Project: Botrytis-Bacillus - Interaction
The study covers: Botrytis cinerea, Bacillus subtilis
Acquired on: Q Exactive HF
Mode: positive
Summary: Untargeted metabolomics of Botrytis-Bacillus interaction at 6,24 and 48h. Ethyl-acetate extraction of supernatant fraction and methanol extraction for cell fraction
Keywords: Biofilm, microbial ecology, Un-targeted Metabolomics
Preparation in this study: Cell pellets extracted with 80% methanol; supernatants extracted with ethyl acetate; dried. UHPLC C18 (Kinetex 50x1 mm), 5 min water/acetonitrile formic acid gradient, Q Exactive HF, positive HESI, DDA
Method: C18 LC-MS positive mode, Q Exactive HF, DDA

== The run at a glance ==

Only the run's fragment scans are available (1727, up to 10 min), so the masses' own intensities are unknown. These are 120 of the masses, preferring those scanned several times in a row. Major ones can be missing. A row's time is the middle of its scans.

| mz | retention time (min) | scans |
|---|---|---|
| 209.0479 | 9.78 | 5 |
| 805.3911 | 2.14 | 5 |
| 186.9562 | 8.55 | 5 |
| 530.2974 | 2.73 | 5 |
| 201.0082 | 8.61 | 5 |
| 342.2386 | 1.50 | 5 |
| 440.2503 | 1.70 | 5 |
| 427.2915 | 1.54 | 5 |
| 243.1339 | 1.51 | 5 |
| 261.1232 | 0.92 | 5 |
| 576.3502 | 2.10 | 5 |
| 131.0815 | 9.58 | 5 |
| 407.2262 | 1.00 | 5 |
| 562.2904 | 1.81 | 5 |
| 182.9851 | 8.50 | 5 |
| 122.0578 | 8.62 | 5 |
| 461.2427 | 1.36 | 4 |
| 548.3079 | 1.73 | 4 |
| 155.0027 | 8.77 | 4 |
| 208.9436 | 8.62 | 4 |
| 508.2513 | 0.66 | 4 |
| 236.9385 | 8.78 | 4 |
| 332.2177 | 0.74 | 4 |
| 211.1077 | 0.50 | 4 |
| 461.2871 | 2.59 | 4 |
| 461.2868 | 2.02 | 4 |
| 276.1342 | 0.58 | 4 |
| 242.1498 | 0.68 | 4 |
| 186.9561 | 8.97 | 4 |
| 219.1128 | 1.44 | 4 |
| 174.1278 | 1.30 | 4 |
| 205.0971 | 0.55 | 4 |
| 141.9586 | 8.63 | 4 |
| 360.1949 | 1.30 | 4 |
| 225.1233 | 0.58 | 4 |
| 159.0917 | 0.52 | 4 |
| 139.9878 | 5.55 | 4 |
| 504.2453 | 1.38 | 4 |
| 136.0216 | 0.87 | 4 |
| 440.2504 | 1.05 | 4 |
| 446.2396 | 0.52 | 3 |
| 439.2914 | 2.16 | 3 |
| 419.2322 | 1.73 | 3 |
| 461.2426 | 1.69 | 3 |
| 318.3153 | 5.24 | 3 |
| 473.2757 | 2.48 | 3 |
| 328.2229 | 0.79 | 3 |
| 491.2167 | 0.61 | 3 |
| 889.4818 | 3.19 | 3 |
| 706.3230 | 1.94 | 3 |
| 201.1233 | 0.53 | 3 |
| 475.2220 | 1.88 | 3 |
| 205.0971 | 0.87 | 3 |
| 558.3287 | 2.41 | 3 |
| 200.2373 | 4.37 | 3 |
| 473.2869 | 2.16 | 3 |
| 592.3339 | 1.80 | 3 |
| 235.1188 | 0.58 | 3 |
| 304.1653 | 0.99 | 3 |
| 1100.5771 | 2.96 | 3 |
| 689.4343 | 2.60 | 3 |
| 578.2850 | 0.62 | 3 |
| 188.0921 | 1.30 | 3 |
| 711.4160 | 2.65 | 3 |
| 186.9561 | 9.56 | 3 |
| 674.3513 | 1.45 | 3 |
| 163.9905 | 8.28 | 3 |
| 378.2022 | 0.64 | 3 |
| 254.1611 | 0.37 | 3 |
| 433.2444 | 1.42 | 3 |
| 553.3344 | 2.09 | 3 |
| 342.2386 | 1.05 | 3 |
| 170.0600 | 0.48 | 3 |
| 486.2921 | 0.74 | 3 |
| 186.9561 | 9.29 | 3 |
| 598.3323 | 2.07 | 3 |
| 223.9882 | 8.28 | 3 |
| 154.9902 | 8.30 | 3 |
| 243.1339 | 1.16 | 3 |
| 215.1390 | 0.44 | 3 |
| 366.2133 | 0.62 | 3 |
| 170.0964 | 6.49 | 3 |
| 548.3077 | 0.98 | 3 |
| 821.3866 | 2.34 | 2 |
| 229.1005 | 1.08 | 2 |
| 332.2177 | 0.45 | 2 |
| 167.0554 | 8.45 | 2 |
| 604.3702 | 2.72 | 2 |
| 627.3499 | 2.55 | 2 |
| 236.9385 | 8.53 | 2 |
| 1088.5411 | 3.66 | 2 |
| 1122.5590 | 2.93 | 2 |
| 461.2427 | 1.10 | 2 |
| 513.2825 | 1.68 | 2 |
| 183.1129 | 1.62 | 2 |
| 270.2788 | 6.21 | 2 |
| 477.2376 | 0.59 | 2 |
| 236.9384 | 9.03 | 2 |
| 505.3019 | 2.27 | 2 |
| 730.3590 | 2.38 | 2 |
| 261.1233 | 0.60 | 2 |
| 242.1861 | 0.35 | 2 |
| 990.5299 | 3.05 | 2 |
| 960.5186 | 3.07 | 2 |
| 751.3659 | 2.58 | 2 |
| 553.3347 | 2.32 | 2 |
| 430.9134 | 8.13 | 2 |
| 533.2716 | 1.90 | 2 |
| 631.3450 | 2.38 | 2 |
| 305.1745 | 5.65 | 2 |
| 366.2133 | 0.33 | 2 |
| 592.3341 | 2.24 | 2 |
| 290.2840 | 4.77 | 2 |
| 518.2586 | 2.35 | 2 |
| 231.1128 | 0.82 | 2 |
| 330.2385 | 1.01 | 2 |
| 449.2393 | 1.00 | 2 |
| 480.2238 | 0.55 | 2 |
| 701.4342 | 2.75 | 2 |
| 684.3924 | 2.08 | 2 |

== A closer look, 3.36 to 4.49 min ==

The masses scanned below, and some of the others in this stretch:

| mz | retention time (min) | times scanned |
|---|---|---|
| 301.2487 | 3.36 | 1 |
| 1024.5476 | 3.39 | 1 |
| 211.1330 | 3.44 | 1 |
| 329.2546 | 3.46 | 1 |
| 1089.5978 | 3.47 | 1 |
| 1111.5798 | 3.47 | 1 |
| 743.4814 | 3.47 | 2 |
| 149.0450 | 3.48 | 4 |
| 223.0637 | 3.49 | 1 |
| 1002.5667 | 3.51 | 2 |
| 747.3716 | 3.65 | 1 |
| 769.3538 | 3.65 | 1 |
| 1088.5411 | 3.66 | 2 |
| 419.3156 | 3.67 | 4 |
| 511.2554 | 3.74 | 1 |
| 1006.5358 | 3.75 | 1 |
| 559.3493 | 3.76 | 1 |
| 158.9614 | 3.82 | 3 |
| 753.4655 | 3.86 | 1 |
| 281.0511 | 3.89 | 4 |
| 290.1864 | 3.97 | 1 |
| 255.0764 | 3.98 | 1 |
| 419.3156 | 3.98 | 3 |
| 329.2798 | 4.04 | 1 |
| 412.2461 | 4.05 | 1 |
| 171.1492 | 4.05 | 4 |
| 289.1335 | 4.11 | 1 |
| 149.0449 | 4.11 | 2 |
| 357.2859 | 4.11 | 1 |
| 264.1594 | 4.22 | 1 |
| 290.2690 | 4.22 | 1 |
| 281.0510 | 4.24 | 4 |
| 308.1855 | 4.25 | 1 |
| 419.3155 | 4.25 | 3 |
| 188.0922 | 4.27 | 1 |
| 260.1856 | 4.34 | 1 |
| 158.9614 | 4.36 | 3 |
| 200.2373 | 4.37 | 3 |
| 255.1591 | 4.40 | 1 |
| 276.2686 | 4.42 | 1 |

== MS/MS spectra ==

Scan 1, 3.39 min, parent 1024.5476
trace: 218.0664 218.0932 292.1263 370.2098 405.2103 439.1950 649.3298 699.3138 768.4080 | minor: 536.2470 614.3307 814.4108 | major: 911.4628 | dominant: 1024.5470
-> Ion C52H75N9NaO11+, likely [M+Na]+ of C52H75N9O11; structure open.
Assigned peaks: 218.0664: C8H12NO6+ | 218.0932: C11H12N3O2+ | 1024.5470: precursor

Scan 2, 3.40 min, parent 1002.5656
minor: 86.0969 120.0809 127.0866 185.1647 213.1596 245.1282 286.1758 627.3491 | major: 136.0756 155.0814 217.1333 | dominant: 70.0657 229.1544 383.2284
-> Ion C52H76N9O11+, likely [M+H]+ of C52H75N9O11; structure open.
Assigned peaks: 70.0657: C4H8N+ | 86.0969: C5H12N+ | 120.0809: C8H10N+ | 127.0866: C6H11N2O+ | 136.0756: C8H10NO+ | 155.0814: C7H11N2O2+ | 185.1647: C10H21N2O+ | 213.1596: C11H21N2O2+ | 217.1333: C13H17N2O+ | 229.1544: C11H21N2O3+ | 245.1282: C14H17N2O2+ | 286.1758: C13H24N3O4+ | 383.2284: C17H35O9+

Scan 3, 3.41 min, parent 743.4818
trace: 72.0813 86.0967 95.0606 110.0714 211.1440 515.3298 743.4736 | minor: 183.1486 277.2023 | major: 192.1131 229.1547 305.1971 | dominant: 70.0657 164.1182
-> By mass alone: 164.1182 C9H14N3+, 110.0714 C5H8N3+, 95.0606 C5H7N2+, 86.0967 C5H12N+, 72.0813 C4H10N+, 70.0657 C4H8N+. Often a marker: 70.0657 (proline immonium); isomers are possible. No confident formula. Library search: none.

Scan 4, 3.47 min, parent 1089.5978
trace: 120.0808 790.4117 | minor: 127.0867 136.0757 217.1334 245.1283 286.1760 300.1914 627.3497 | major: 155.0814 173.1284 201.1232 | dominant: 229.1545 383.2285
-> Tentatively CCC(C)C(NC(=O)C1CCCN1C(=O)CNC(=O)C1CCCN1C(=O)C(Cc1ccccc1)NC(=O)C1CCCN1C(=O)C(Cc1ccc(O)cc1)NC(=O)C(NC(=O)C(CC(C)C)NC(=O)C(N)CO)C(C)C)C(=O)O or a related isomer (C55H80N10O13, [M+H]+).
Assigned peaks: 120.0808: C8H10N+ | 127.0867: C6H11N2O+ | 136.0757: C8H10NO+ | 155.0814: C7H11N2O2+ | 173.1284: C8H17N2O2+ | 201.1232: C9H17N2O3+ | 217.1334: C13H17N2O+ | 229.1545: C11H21N2O3+ | 245.1283: C14H17N2O2+ | 286.1760: C13H24N3O4+ | 300.1914: C12H24N6O3+• | 383.2285: C17H35O9+

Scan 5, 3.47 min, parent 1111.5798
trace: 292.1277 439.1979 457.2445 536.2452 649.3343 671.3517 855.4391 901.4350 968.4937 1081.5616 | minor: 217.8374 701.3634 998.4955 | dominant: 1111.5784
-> Appears at about the same time as scan 4, and the two masses fit one molecule, C55H80N10O13, as [M+H]+ there and [M+Na]+ here. Tentatively CCC(C)C(NC(=O)C1CCCN1C(=O)CNC(=O)C1CCCN1C(=O)C(Cc1ccccc1)NC(=O)C1CCCN1C(=O)C(Cc1ccc(O)cc1)NC(=O)C(NC(=O)C(CC(C)C)NC(=O)C(N)CO)C(C)C)C(=O)O or a related isomer (C55H80N10O13, [M+Na]+).
Structure candidates for C55H80N10O13 [M+Na]+, most likely first: CCC(C)C(NC(=O)C1CCCN1C(=O)CNC(=O)C1CCCN1C(=O)C(Cc1ccccc1)NC(=O)C1CCCN1C(=O)C(Cc1ccc(O)cc1)NC(=O)C(NC(=O)C(CC(C)C)NC(=O)C(N)CO)C(C)C)C(=O)O, p=0.38 | none of these, p=0.62
Assigned peaks: 998.4955: C49H69N9NaO12+ (loss of C6H11NO) | 1111.5784: precursor

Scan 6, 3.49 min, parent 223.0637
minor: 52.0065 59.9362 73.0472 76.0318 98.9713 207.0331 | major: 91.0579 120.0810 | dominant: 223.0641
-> Reads as siloxane background ion. This scan alone may not settle the call.

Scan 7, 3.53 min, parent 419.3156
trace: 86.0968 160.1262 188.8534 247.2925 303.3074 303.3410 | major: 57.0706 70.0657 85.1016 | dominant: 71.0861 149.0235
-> By mass alone: 86.0968 C5H12N+, 85.1016 C6H13+, 71.0861 C5H11+, 70.0657 C4H8N+. Often a marker: 70.0657 (proline immonium); isomers are possible. No confident formula. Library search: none.

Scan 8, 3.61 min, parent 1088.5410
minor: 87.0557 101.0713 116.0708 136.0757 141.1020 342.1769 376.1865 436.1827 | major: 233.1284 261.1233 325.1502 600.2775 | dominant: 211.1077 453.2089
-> Ion formula probably C53H74N11O14+.
Assigned peaks: 87.0557: C3H7N2O+ | 101.0713: C4H9N2O+ | 116.0708: C5H10NO2+ | 136.0757: C8H10NO+ | 141.1020: C7H13N2O+ | 211.1077: C10H15N2O3+ | 233.1284: C13H17N2O2+ | 261.1233: C14H17N2O3+ | 325.1502: C13H25O9+

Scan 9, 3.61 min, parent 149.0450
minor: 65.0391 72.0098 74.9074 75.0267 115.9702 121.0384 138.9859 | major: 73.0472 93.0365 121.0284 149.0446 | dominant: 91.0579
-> Ion formula probably C5H9O5+. This scan alone may not settle the call. Much of the strong signal is not assigned to this ion.

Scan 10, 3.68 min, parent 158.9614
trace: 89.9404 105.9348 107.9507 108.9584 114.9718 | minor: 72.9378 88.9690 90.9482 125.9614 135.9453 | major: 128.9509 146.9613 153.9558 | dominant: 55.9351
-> Reads as salt cluster ion.

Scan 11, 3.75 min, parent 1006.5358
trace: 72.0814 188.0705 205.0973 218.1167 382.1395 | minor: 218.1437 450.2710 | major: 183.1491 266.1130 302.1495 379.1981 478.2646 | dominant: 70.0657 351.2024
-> By mass alone: 72.0814 C4H10N+, 70.0657 C4H8N+. Often a marker: 70.0657 (proline immonium); isomers are possible. No confident formula. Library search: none.

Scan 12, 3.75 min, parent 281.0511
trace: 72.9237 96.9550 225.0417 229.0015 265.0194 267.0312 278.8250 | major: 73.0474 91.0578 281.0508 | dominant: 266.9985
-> Reads as siloxane background ion.

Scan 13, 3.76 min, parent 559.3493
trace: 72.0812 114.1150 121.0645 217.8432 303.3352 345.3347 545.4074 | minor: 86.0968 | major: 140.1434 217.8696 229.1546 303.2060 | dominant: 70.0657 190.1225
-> By mass alone: 140.1434 C9H18N+, 86.0968 C5H12N+, 72.0812 C4H10N+, 70.0657 C4H8N+. Often a marker: 70.0657 (proline immonium); isomers are possible. No confident formula. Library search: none.

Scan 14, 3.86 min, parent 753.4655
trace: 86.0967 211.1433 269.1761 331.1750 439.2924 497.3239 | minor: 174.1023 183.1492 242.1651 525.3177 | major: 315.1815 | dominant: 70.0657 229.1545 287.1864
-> Ion formula probably C39H61N8O7+.
Assigned peaks: 70.0657: C4H8N+ | 86.0967: C5H12N+ | 174.1023: C10H12N3+ | 183.1492: C10H19N2O+ | 229.1545: C11H21N2O3+ | 242.1651: C15H20N3+ | 331.1750: C16H27O7+ | 525.3177: C25H43N5O7+•

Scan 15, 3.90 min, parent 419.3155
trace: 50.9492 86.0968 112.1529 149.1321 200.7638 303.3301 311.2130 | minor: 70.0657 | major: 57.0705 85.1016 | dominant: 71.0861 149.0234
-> By mass alone: 149.0234 C8H5O3+, 86.0968 C5H12N+, 85.1016 C6H13+, 71.0861 C5H11+, 70.0657 C4H8N+. Often a marker: 149.0234 (phthalate); isomers are possible. No confident formula. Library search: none.

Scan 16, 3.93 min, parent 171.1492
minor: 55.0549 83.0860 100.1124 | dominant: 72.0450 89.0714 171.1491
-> Ion C9H19N2O+, likely [M+H]+ of C9H18N2O; structure open.
Structure candidates for C9H18N2O [M+H]+, most likely first: 3-Cyclohexyl-1,1-dimethylurea, CN(C)C(=O)NC1CCCCC1, p=0.28 | none of these, p=0.72
Assigned peaks: 55.0549: C4H7+ (loss of C5H12N2O) | 72.0450: C3H6NO+ (loss of C6H13N) | 83.0860: C6H11+ (loss of C3H8N2O) | 89.0714: C3H9N2O+ (loss of C6H10) | 100.1124: C6H14N+ (loss of C3H5NO) | 171.1491: precursor

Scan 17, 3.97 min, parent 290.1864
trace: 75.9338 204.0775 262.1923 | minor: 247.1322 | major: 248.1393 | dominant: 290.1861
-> Ion C16H24N3O2+, likely [M+H]+ of C16H23N3O2; structure open.
Assigned peaks: 204.0775: C10H10N3O2+ (loss of C6H14) | 247.1322: C13H17N3O2+• | 248.1393: C13H18N3O2+ (loss of C3H6) | 262.1923: C15H24N3O+ (loss of CO) | 290.1861: precursor

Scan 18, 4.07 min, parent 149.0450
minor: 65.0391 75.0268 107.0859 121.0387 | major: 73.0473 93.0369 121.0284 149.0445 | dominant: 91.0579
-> No confident formula. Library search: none.

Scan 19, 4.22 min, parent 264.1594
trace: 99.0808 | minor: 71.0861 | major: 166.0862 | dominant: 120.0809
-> Ion C15H22NO3+, likely [M+H]+ of C15H21NO3; structure open. Class: Carboxylic acids and derivatives.
Structure candidates for C15H21NO3 [M+H]+, most likely first: Phe-C6:0, CCCCCC(=O)NC(Cc1ccccc1)C(=O)O, p=0.10 | 2-(4-methylpentanoylamino)-3-phenylpropanoic acid, CC(C)CCC(=O)NC(Cc1ccccc1)C(=O)O, p=0.07 | none of these, p=0.83
Assigned peaks: 71.0861: C5H11+ (loss of C10H11NO3) | 99.0808: C6H11O+ (loss of C9H11NO2) | 120.0809: C8H10N+ (loss of C7H12O3) | 166.0862: C9H12NO2+ (loss of C6H10O)

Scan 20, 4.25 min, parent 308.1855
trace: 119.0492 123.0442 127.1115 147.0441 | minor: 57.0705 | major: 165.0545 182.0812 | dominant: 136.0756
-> Tyr-C8:0, C17H25NO4, [M+H]+, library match (level 2). SMILES CCCCCCCC(=O)NC(Cc1ccc(O)cc1)C(=O)O. Class: Organic acids and derivatives / Carboxylic acids and derivatives.
Assigned peaks: 57.0705: C4H9+ | 119.0492: C8H7O+ (loss of C9H19NO3) | 123.0442: C7H7O2+ (loss of C10H19NO2) | 127.1115: C8H15O+ (loss of C9H11NO3) | 136.0756: C8H10NO+ tyrosine immonium | 147.0441: C9H7O2+ (loss of C8H19NO2) | 165.0545: C9H9O3+ (loss of C8H17NO) | 182.0812: C9H12NO3+ (loss of C8H14O)

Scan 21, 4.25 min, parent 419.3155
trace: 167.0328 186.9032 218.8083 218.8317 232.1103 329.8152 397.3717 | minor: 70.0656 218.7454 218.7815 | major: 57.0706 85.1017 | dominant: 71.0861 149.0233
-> By mass alone: 149.0233 C8H5O3+, 85.1017 C6H13+, 71.0861 C5H11+, 70.0656 C4H8N+. Often a marker: 149.0233 (phthalate); isomers are possible. No confident formula. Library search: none.

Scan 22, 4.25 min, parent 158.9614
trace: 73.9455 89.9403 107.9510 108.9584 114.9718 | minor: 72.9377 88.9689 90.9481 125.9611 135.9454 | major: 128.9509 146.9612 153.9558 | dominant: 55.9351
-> Reads as salt cluster ion.

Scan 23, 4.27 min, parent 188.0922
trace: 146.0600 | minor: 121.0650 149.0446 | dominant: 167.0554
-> Reads as siloxane background ion.

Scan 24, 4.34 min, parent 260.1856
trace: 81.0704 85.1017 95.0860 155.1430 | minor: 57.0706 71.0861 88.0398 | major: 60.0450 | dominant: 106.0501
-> [M+H]+ of Ser-C10:0 (C13H25NO4); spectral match. CCCCCCCCCC(=O)NC(CO)C(=O)O.
Assigned peaks: 57.0706: C4H9+ | 60.0450: C2H6NO+ | 71.0861: C5H11+ (loss of C8H15NO4) | 81.0704: C6H9+ (loss of C7H17NO4) | 85.1017: C6H13+ (loss of C7H13NO4) | 88.0398: C3H6NO2+ (loss of C10H20O2) | 95.0860: C7H11+ (loss of C6H15NO4) | 106.0501: C3H8NO3+ (loss of C10H18O) | 155.1430: C10H19O+ (loss of C3H7NO3)

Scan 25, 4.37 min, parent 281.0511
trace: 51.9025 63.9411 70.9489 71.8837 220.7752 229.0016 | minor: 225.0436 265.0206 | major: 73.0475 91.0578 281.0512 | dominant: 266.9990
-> Reads as siloxane background ion.

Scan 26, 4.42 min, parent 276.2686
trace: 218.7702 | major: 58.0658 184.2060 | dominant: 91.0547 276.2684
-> [M]+ of C19H34N; probably Benzyl-dimethyl-decylammonium, CCCCCCCCCC[N+](C)(C)Cc1ccccc1 or a near isomer. Class: Benzene and substituted derivatives.
Assigned peaks: 58.0658: C3H8N+ | 91.0547: C7H7+ (loss of C12H27N) | 184.2060: C12H26N+ (loss of C7H8) | 276.2684: precursor

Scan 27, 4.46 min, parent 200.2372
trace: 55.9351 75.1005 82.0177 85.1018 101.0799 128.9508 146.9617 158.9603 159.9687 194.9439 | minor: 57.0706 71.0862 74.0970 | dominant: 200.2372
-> Ion formula C13H30N+; adduct and structure open.
Assigned peaks: 57.0706: C4H9+ (loss of C9H21N) | 71.0862: C5H11+ (loss of C8H19N) | 74.0970: C4H12N+ (loss of C9H18) | 85.1018: C6H13+ (loss of C7H17N) | 200.2372: precursor

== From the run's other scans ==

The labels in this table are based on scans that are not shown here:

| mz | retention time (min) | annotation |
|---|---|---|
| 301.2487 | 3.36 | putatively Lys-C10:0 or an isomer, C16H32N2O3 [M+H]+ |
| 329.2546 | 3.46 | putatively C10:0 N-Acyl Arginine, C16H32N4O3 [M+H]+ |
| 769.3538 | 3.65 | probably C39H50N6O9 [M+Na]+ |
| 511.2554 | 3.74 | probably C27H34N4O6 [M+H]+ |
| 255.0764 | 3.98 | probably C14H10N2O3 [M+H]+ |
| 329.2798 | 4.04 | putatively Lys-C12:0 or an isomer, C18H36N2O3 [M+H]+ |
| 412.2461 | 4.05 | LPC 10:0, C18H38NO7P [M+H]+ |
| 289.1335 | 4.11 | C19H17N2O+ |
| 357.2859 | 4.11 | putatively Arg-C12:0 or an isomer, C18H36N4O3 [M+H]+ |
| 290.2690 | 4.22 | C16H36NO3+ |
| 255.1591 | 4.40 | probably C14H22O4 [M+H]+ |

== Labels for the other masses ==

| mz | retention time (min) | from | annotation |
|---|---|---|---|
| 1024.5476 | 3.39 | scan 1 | probably C52H75N9O11 [M+Na]+ |
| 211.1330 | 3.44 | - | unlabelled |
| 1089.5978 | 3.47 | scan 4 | tentatively CCC(C)C(NC(=O)C1CCCN1C(=O)CNC(=O)C1CCCN1C(=O)C(Cc1ccccc1)NC(=O)C1CCCN1C(=O)C(Cc1ccc(O)cc1)NC(=O)C(NC(=O)C(CC(C)C)NC(=O)C(N)CO)C(C)C)C(=O)O or an isomer, C55H80N10O13 [M+H]+ |
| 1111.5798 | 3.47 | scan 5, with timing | probably [M+Na]+ of the molecule that gives 1089.5978 (C55H80N10O13) |
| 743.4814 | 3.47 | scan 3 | unlabelled |
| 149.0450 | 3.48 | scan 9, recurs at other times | tentatively C5H9O5+ (the spectrum may be mixed) (perhaps background, or a peak's tail) |
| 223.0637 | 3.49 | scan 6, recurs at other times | probably a siloxane background ion (perhaps background, or a peak's tail) |
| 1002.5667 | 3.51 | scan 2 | probably C52H75N9O11 [M+H]+ |
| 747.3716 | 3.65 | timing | probably [M+H]+ of the molecule that gives 769.3538 (C39H50N6O9) |
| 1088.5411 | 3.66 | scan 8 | tentatively C53H74N11O14+ |
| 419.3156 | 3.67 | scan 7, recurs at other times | unlabelled (perhaps background, or a peak's tail) |
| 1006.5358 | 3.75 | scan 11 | unlabelled |
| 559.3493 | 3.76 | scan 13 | unlabelled |
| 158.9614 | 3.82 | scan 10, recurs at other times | probably a salt cluster ion (perhaps background, or a peak's tail) |
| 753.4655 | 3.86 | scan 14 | tentatively C39H61N8O7+ |
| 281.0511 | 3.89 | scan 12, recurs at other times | probably a siloxane background ion (perhaps background, or a peak's tail) |
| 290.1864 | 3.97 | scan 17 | probably C16H23N3O2 [M+H]+ |
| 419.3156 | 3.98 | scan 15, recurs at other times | unlabelled (perhaps background, or a peak's tail) |
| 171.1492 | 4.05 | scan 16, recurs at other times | probably C9H18N2O [M+H]+ (perhaps background, or a peak's tail) |
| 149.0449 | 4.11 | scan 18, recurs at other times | unlabelled (perhaps background, or a peak's tail) |
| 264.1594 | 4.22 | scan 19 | probably C15H21NO3 [M+H]+ |
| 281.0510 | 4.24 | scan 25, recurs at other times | probably a siloxane background ion (perhaps background, or a peak's tail) |
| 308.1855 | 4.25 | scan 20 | putatively Tyr-C8:0, C17H25NO4 [M+H]+ |
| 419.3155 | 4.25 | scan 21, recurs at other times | unlabelled (perhaps background, or a peak's tail) |
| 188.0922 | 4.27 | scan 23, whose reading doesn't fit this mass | unlabelled |
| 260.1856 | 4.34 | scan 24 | putatively Ser-C10:0, C13H25NO4 [M+H]+ |
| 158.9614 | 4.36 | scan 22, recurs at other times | probably a salt cluster ion (perhaps background, or a peak's tail) |
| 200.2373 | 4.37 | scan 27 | C13H30N+ |
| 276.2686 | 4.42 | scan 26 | likely Benzyl-dimethyl-decylammonium or an isomer, C19H34N [M]+, usually a lab contaminant |

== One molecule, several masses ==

- At 3.47 min, 2 masses probably come from one molecule, tentatively CCC(C)C(NC(=O)C1CCCN1C(=O)CNC(=O)C1CCCN1C(=O)C(Cc1ccccc1)NC(=O)C1CCCN1C(=O)C(Cc1ccc(O)cc1)NC(=O)C(NC(=O)C(CC(C)C)NC(=O)C(N)CO)C(C)C)C(=O)O or an isomer (C55H80N10O13): 1089.5978 [M+H]+ and 1111.5798 [M+Na]+.
- At 3.65 min, 2 masses probably come from one molecule, C39H50N6O9: 769.3538 [M+Na]+ and 747.3716 [M+H]+.